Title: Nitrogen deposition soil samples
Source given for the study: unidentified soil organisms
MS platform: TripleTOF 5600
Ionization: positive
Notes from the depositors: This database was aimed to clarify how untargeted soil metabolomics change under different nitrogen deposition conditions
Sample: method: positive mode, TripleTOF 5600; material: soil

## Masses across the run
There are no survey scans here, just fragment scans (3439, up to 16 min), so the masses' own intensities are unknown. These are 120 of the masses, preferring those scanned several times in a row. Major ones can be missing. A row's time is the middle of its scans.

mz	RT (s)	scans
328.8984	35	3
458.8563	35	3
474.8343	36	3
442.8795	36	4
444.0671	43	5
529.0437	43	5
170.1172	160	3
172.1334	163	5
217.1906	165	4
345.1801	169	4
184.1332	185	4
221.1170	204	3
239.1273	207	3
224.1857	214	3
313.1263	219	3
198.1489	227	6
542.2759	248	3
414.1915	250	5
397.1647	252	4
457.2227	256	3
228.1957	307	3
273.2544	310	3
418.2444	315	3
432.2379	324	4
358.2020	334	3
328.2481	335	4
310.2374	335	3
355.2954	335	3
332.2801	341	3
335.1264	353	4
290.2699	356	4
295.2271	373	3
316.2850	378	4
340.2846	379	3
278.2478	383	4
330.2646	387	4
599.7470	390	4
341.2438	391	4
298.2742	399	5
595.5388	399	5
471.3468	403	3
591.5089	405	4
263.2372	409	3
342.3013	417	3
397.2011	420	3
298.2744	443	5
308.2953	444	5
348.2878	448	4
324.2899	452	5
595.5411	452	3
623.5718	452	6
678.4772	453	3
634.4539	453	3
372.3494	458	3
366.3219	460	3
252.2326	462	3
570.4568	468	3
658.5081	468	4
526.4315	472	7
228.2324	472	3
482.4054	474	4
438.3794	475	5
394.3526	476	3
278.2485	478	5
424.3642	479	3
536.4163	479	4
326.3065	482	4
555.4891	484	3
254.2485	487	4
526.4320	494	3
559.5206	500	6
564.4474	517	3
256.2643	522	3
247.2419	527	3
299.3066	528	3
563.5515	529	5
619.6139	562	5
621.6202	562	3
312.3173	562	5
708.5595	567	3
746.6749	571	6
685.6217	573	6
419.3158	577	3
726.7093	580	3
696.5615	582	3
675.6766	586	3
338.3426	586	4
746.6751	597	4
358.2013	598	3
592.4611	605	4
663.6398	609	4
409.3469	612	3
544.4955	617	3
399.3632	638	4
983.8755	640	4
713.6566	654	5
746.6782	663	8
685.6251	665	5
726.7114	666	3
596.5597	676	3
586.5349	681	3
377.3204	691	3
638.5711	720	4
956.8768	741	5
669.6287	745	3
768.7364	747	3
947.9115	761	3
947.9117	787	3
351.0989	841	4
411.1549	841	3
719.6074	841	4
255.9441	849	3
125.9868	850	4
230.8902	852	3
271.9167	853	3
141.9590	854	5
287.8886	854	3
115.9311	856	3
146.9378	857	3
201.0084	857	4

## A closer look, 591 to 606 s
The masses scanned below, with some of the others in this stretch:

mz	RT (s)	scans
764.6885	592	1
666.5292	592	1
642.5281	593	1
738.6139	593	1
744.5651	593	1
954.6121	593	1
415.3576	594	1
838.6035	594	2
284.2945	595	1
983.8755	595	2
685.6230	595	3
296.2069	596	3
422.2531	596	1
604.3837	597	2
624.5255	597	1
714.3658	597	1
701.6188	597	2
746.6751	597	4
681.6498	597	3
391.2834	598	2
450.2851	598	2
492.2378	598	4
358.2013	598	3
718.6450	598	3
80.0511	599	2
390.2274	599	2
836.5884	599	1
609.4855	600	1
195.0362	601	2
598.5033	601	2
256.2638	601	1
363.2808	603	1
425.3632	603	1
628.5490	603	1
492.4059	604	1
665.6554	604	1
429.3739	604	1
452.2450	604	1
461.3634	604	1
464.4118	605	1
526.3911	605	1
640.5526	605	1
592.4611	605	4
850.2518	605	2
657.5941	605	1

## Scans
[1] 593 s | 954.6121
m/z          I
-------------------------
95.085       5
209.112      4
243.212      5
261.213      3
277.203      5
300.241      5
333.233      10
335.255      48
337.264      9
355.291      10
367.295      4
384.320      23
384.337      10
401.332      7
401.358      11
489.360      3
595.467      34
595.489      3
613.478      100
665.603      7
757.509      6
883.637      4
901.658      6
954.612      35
Best ion formula, uncertain: C51H89NO13P+. Estimated probability 0.65.
Fragment ions: 95.085 C7H11+ | 243.212 C18H27+ | 277.203 C14H29O5+ | 954.612 C51H89NO13P+ precursor

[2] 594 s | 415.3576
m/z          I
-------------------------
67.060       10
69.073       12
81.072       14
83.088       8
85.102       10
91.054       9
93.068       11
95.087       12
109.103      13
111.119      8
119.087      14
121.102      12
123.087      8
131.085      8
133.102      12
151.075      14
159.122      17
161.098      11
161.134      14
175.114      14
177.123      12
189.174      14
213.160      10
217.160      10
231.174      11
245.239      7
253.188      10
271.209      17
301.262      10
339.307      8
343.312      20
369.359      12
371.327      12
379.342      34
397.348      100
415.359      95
Best ion formula, uncertain: C28H47O2+. Estimated probability 0.82.
Fragment ions: 85.102 C6H13+ | 91.054 C7H7+ | 95.087 C7H11+ | 109.103 C8H13+ | 119.087 C9H11+ | 121.102 C9H13+ | 131.085 C10H11+ | 133.102 C10H13+ | 151.075 C9H11O2+ | 161.098 C11H13O+ | 161.134 C12H17+ | 217.160 C15H21O+ | 231.174 C16H23O+ | 339.307 C25H39+ | 397.348 C28H45O+ | 415.359 C28H47O2+ precursor

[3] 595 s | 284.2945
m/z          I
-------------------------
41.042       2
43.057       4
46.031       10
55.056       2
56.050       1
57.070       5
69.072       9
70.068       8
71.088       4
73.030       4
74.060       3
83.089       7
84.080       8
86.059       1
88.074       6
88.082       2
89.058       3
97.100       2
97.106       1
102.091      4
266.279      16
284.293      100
Ion C18H38NO+, likely [M+H]+ of C18H37NO; structure open.

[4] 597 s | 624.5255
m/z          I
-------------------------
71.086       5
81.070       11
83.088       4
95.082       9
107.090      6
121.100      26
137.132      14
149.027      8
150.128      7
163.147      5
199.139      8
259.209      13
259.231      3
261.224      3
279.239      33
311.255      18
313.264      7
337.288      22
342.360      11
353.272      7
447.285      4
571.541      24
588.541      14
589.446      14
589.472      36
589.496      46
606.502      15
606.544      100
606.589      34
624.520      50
Best ion formula, uncertain: C37H70NO6+. A better scan would help confirm this.

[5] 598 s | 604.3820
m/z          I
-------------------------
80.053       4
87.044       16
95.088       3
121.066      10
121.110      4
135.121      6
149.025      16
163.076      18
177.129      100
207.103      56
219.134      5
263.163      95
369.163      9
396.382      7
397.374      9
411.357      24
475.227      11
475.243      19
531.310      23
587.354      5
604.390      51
[M+NH4]+ of C34H50O8; probably Cc1cc(CCC(=O)OCCOCCOCCOC(=O)CCc2cc(C)c(O)c(C(C)(C)C)c2)cc(C(C)(C)C)c1O or a near isomer. Estimated probability 0.89.
Candidates for C34H50O8 [M+NH4]+, with the chance of each: Cc1cc(CCC(=O)OCCOCCOCCOC(=O)CCc2cc(C)c(O)c(C(C)(C)C)c2)cc(C(C)(C)C)c1O (40%) | none of these (60%)
Fragment ions: 87.044 C4H7O2+ | 121.066 C8H9O+ | 149.025 C8H5O3+ | 163.076 C10H11O2+ | 177.129 C12H17O+ | 207.103 C12H15O3+ | 263.163 C16H23O3+ | 587.354 C34H51O8+ | 604.390 C34H54NO8+ precursor

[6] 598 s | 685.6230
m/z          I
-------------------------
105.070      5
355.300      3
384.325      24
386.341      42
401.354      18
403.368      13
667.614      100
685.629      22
Ion C44H81N2O3+, likely [M+H]+ of C44H80N2O3; structure open. Estimated probability 0.88. Likely class: Fatty Acyls.
Candidates for C44H80N2O3 [M+H]+, with the chance of each: CCCCCCCCCCCCCCCCCC(=O)NCc1cccc(CNC(=O)CCCCCCCCCCC(O)CCCCCC)c1 (16%) | CCCCCCCCCCCCCCCCCC(=O)NCc1cccc(CNC(=O)CCCCCCCCCCCCCCCCCO)c1 (in silico) (3%) | none of these (81%)
Fragment ions: 105.070 C8H9+ | 384.325 C26H42NO+ | 386.341 C26H44NO+ | 401.354 C26H45N2O+ | 403.368 C26H47N2O+ | 667.614 C44H79N2O2+ | 685.629 C44H81N2O3+ precursor

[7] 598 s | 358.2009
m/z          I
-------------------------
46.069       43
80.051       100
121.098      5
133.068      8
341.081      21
Best ion formula, uncertain: C21H28NO4+. Estimated probability 0.52.
Candidates for C21H27NO4 [M+H]+, with the chance of each: CCCC(CC(=O)CC(=O)CCc1ccc(O)c(OC)c1)c1cc[nH]c1 (11%) | none of these (89%)
Fragment ions: 80.051 C5H6N+

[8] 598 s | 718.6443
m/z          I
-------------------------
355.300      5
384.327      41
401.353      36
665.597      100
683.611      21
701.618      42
Ion C44H84N3O4+, likely [M+NH4]+ of C44H80N2O4; structure open. Estimated probability 0.72.
Fragment ions: 355.300 C25H39O+ | 384.327 C26H42NO+ | 401.353 C26H45N2O+ | 665.597 C44H77N2O2+ | 683.611 C44H79N2O3+ | 701.618 C44H81N2O4+

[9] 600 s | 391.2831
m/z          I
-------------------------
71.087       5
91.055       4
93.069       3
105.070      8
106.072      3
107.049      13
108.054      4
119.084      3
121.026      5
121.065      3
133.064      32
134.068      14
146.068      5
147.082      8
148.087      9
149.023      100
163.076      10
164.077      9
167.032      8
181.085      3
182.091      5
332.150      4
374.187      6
Best ion formula, uncertain: C22H40NaO4+.

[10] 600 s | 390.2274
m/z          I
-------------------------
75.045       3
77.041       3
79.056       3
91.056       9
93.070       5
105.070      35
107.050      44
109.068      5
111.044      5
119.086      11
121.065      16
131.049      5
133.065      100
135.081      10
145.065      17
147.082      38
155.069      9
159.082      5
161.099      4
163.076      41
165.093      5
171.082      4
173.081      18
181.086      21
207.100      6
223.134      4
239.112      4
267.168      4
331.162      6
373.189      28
Composition C22H32NO5+; not identified further. Estimated probability 0.99.
Fragment ions: 91.056 C7H7+ | 93.070 C7H9+ | 105.070 C8H9+ | 107.050 C7H7O+ | 111.044 C6H7O2+ | 119.086 C9H11+ | 121.065 C8H9O+ | 131.049 C9H7O+ | 133.065 C9H9O+ | 135.081 C9H11O+ | 145.065 C10H9O+ | 147.082 C10H11O+ | 155.069 C8H11O3+ | 159.082 C11H11O+ | 163.076 C10H11O2+ | 173.081 C8H13O4+ | 181.086 C10H13O3+

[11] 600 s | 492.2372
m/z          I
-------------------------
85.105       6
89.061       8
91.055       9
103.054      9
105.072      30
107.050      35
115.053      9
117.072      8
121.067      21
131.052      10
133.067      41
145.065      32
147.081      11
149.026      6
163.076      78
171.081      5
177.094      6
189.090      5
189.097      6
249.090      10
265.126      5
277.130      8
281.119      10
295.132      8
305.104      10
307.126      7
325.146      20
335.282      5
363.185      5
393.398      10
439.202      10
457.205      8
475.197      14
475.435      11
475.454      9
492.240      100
Composition C29H34NO6+; not identified further. Estimated probability 0.99.
Fragment ions: 91.055 C7H7+ | 103.054 C8H7+ | 105.072 C8H9+ | 107.050 C7H7O+ | 115.053 C9H7+ | 145.065 C10H9O+ | 147.081 C10H11O+ | 163.076 C10H11O2+ | 171.081 C12H11O+ | 189.090 C12H13O2+ | 249.090 C17H13O2+ | 265.126 C18H17O2+ | 281.119 C18H17O3+ | 295.132 C19H19O3+ | 305.104 C16H17O6+ | 457.205 C29H29O5+ | 492.240 C29H34NO6+ precursor

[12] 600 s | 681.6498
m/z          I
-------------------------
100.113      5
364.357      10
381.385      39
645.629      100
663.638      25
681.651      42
Ion C42H85N2O4+, likely [M+H]+ of C42H84N2O4; structure open. Estimated probability 0.98. Likely class: Fatty Acyls.
Candidates for C42H84N2O4 [M+H]+, with the chance of each: CCCCCCC(O)CCCCCCCCCCC(=O)NCCCCCCNC(=O)CCCCCCCCCCC(O)CCCCCC (46%) | CCCCCCCCC(O)CCCCCCCCC(=O)NCCCCCCNC(=O)CCCCCCCCC(O)CCCCCCCC (5%) | none of these (49%)
Fragment ions: 100.113 C6H14N+ | 364.357 C24H46NO+ | 381.385 C24H49N2O+ | 645.629 C42H81N2O2+ | 663.638 C42H83N2O3+ | 681.651 C42H85N2O4+ precursor

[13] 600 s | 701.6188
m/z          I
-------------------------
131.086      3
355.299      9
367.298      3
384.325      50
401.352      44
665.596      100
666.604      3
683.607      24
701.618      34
[M+H]+ of C44H80N2O4; a weak lead is CCCCCCC(O)CCCCCCCCCCC(=O)NCc1cccc(CNC(=O)CCCCCCCCCCC(O)CCCCCC)c1 or something close to it. Estimated probability 0.55. Likely class: Fatty Acyls.
Fragment ions: 384.325 C26H42NO+ | 401.352 C26H45N2O+ | 665.596 C44H77N2O2+ | 683.607 C44H79N2O3+ | 701.618 C44H81N2O4+ precursor

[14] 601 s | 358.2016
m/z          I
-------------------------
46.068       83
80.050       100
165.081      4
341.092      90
Best ion formula, uncertain: C21H28NO4+. Much of the strong signal is not assigned to this ion.

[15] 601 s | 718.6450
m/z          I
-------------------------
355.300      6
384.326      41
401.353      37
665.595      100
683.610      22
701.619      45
Ion C44H84N3O4+, likely [M+NH4]+ of C44H80N2O4; structure open. Estimated probability 0.72.
Fragment ions: 401.353 C26H45N2O+ | 665.595 C44H77N2O2+ | 683.610 C44H79N2O3+ | 701.619 C44H81N2O4+

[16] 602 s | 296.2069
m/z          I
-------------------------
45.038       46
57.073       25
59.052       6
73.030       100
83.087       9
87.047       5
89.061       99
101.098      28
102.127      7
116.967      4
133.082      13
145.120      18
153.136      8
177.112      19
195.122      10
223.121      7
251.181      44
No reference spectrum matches. No formula scored well. Fragments with one fitting formula: 102.127 C6H16N+, 89.061 C4H9O2+, 83.087 C6H11+, 73.030 C3H5O2+. Often a marker: 89.061 (polyethylene glycol unit); isomers are possible.

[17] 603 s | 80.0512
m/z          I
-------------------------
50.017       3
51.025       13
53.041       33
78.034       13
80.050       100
Composition C5H6N+; not identified further.

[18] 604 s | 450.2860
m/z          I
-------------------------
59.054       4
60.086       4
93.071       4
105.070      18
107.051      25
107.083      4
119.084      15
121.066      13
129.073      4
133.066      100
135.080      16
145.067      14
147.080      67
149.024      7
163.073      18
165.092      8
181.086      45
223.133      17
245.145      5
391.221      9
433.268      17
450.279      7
Ion C25H40NO6+, likely [M+NH4]+ of C25H36O6; structure open. Estimated probability 0.97. Likely class: Benzene and substituted derivatives.
Fragment ions: 93.071 C7H9+ | 105.070 C8H9+ | 121.066 C8H9O+ | 133.066 C9H9O+ | 135.080 C9H11O+ | 147.080 C10H11O+ | 149.024 C8H5O3+ | 165.092 C10H13O2+ | 181.086 C10H13O3+ | 223.133 C13H19O3+

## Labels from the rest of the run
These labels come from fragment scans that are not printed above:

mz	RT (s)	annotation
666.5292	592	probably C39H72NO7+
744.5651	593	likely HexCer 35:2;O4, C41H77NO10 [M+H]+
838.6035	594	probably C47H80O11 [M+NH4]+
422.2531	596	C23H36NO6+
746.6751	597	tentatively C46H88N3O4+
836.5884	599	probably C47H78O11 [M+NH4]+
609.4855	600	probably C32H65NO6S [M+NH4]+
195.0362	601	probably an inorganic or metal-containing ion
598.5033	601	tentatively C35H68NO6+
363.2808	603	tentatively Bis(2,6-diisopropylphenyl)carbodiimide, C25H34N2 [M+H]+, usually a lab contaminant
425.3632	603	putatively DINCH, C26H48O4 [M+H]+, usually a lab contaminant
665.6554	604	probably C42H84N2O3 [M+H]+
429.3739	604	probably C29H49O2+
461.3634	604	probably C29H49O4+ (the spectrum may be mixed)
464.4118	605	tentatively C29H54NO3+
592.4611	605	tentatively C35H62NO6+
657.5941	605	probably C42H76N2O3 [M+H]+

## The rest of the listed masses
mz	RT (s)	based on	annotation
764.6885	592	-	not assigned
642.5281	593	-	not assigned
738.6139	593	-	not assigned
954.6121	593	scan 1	tentatively C51H89NO13P+
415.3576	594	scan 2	tentatively C28H47O2+
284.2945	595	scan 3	probably C18H37NO [M+H]+
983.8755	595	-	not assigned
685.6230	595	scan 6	probably C44H80N2O3 [M+H]+
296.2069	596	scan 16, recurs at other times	not assigned (perhaps background, or a peak's tail)
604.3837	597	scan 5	likely Cc1cc(CCC(=O)OCCOCCOCCOC(=O)CCc2cc(C)c(O)c(C(C)(C)C)c2)cc(C(C)(C)C)c1O or an isomer, C34H50O8 [M+NH4]+, usually a lab contaminant
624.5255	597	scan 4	tentatively C37H70NO6+
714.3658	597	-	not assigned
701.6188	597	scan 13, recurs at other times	tentatively CCCCCCC(O)CCCCCCCCCCC(=O)NCc1cccc(CNC(=O)CCCCCCCCCCC(O)CCCCCC)c1 or an isomer, C44H80N2O4 [M+H]+, usually a lab contaminant (perhaps background, or a peak's tail)
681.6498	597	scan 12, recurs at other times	probably C42H84N2O4 [M+H]+ (perhaps background, or a peak's tail)
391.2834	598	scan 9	tentatively C22H40NaO4+
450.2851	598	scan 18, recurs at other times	probably C25H36O6 [M+NH4]+ (perhaps background, or a peak's tail)
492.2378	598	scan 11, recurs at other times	C29H34NO6+ (perhaps background, or a peak's tail)
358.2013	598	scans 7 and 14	tentatively C21H28NO4+
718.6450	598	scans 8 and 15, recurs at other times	probably C44H80N2O4 [M+NH4]+ (perhaps background, or a peak's tail)
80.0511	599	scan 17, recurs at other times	probably C5H6N+ (perhaps background, or a peak's tail)
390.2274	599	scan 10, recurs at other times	C22H32NO5+ (perhaps background, or a peak's tail)
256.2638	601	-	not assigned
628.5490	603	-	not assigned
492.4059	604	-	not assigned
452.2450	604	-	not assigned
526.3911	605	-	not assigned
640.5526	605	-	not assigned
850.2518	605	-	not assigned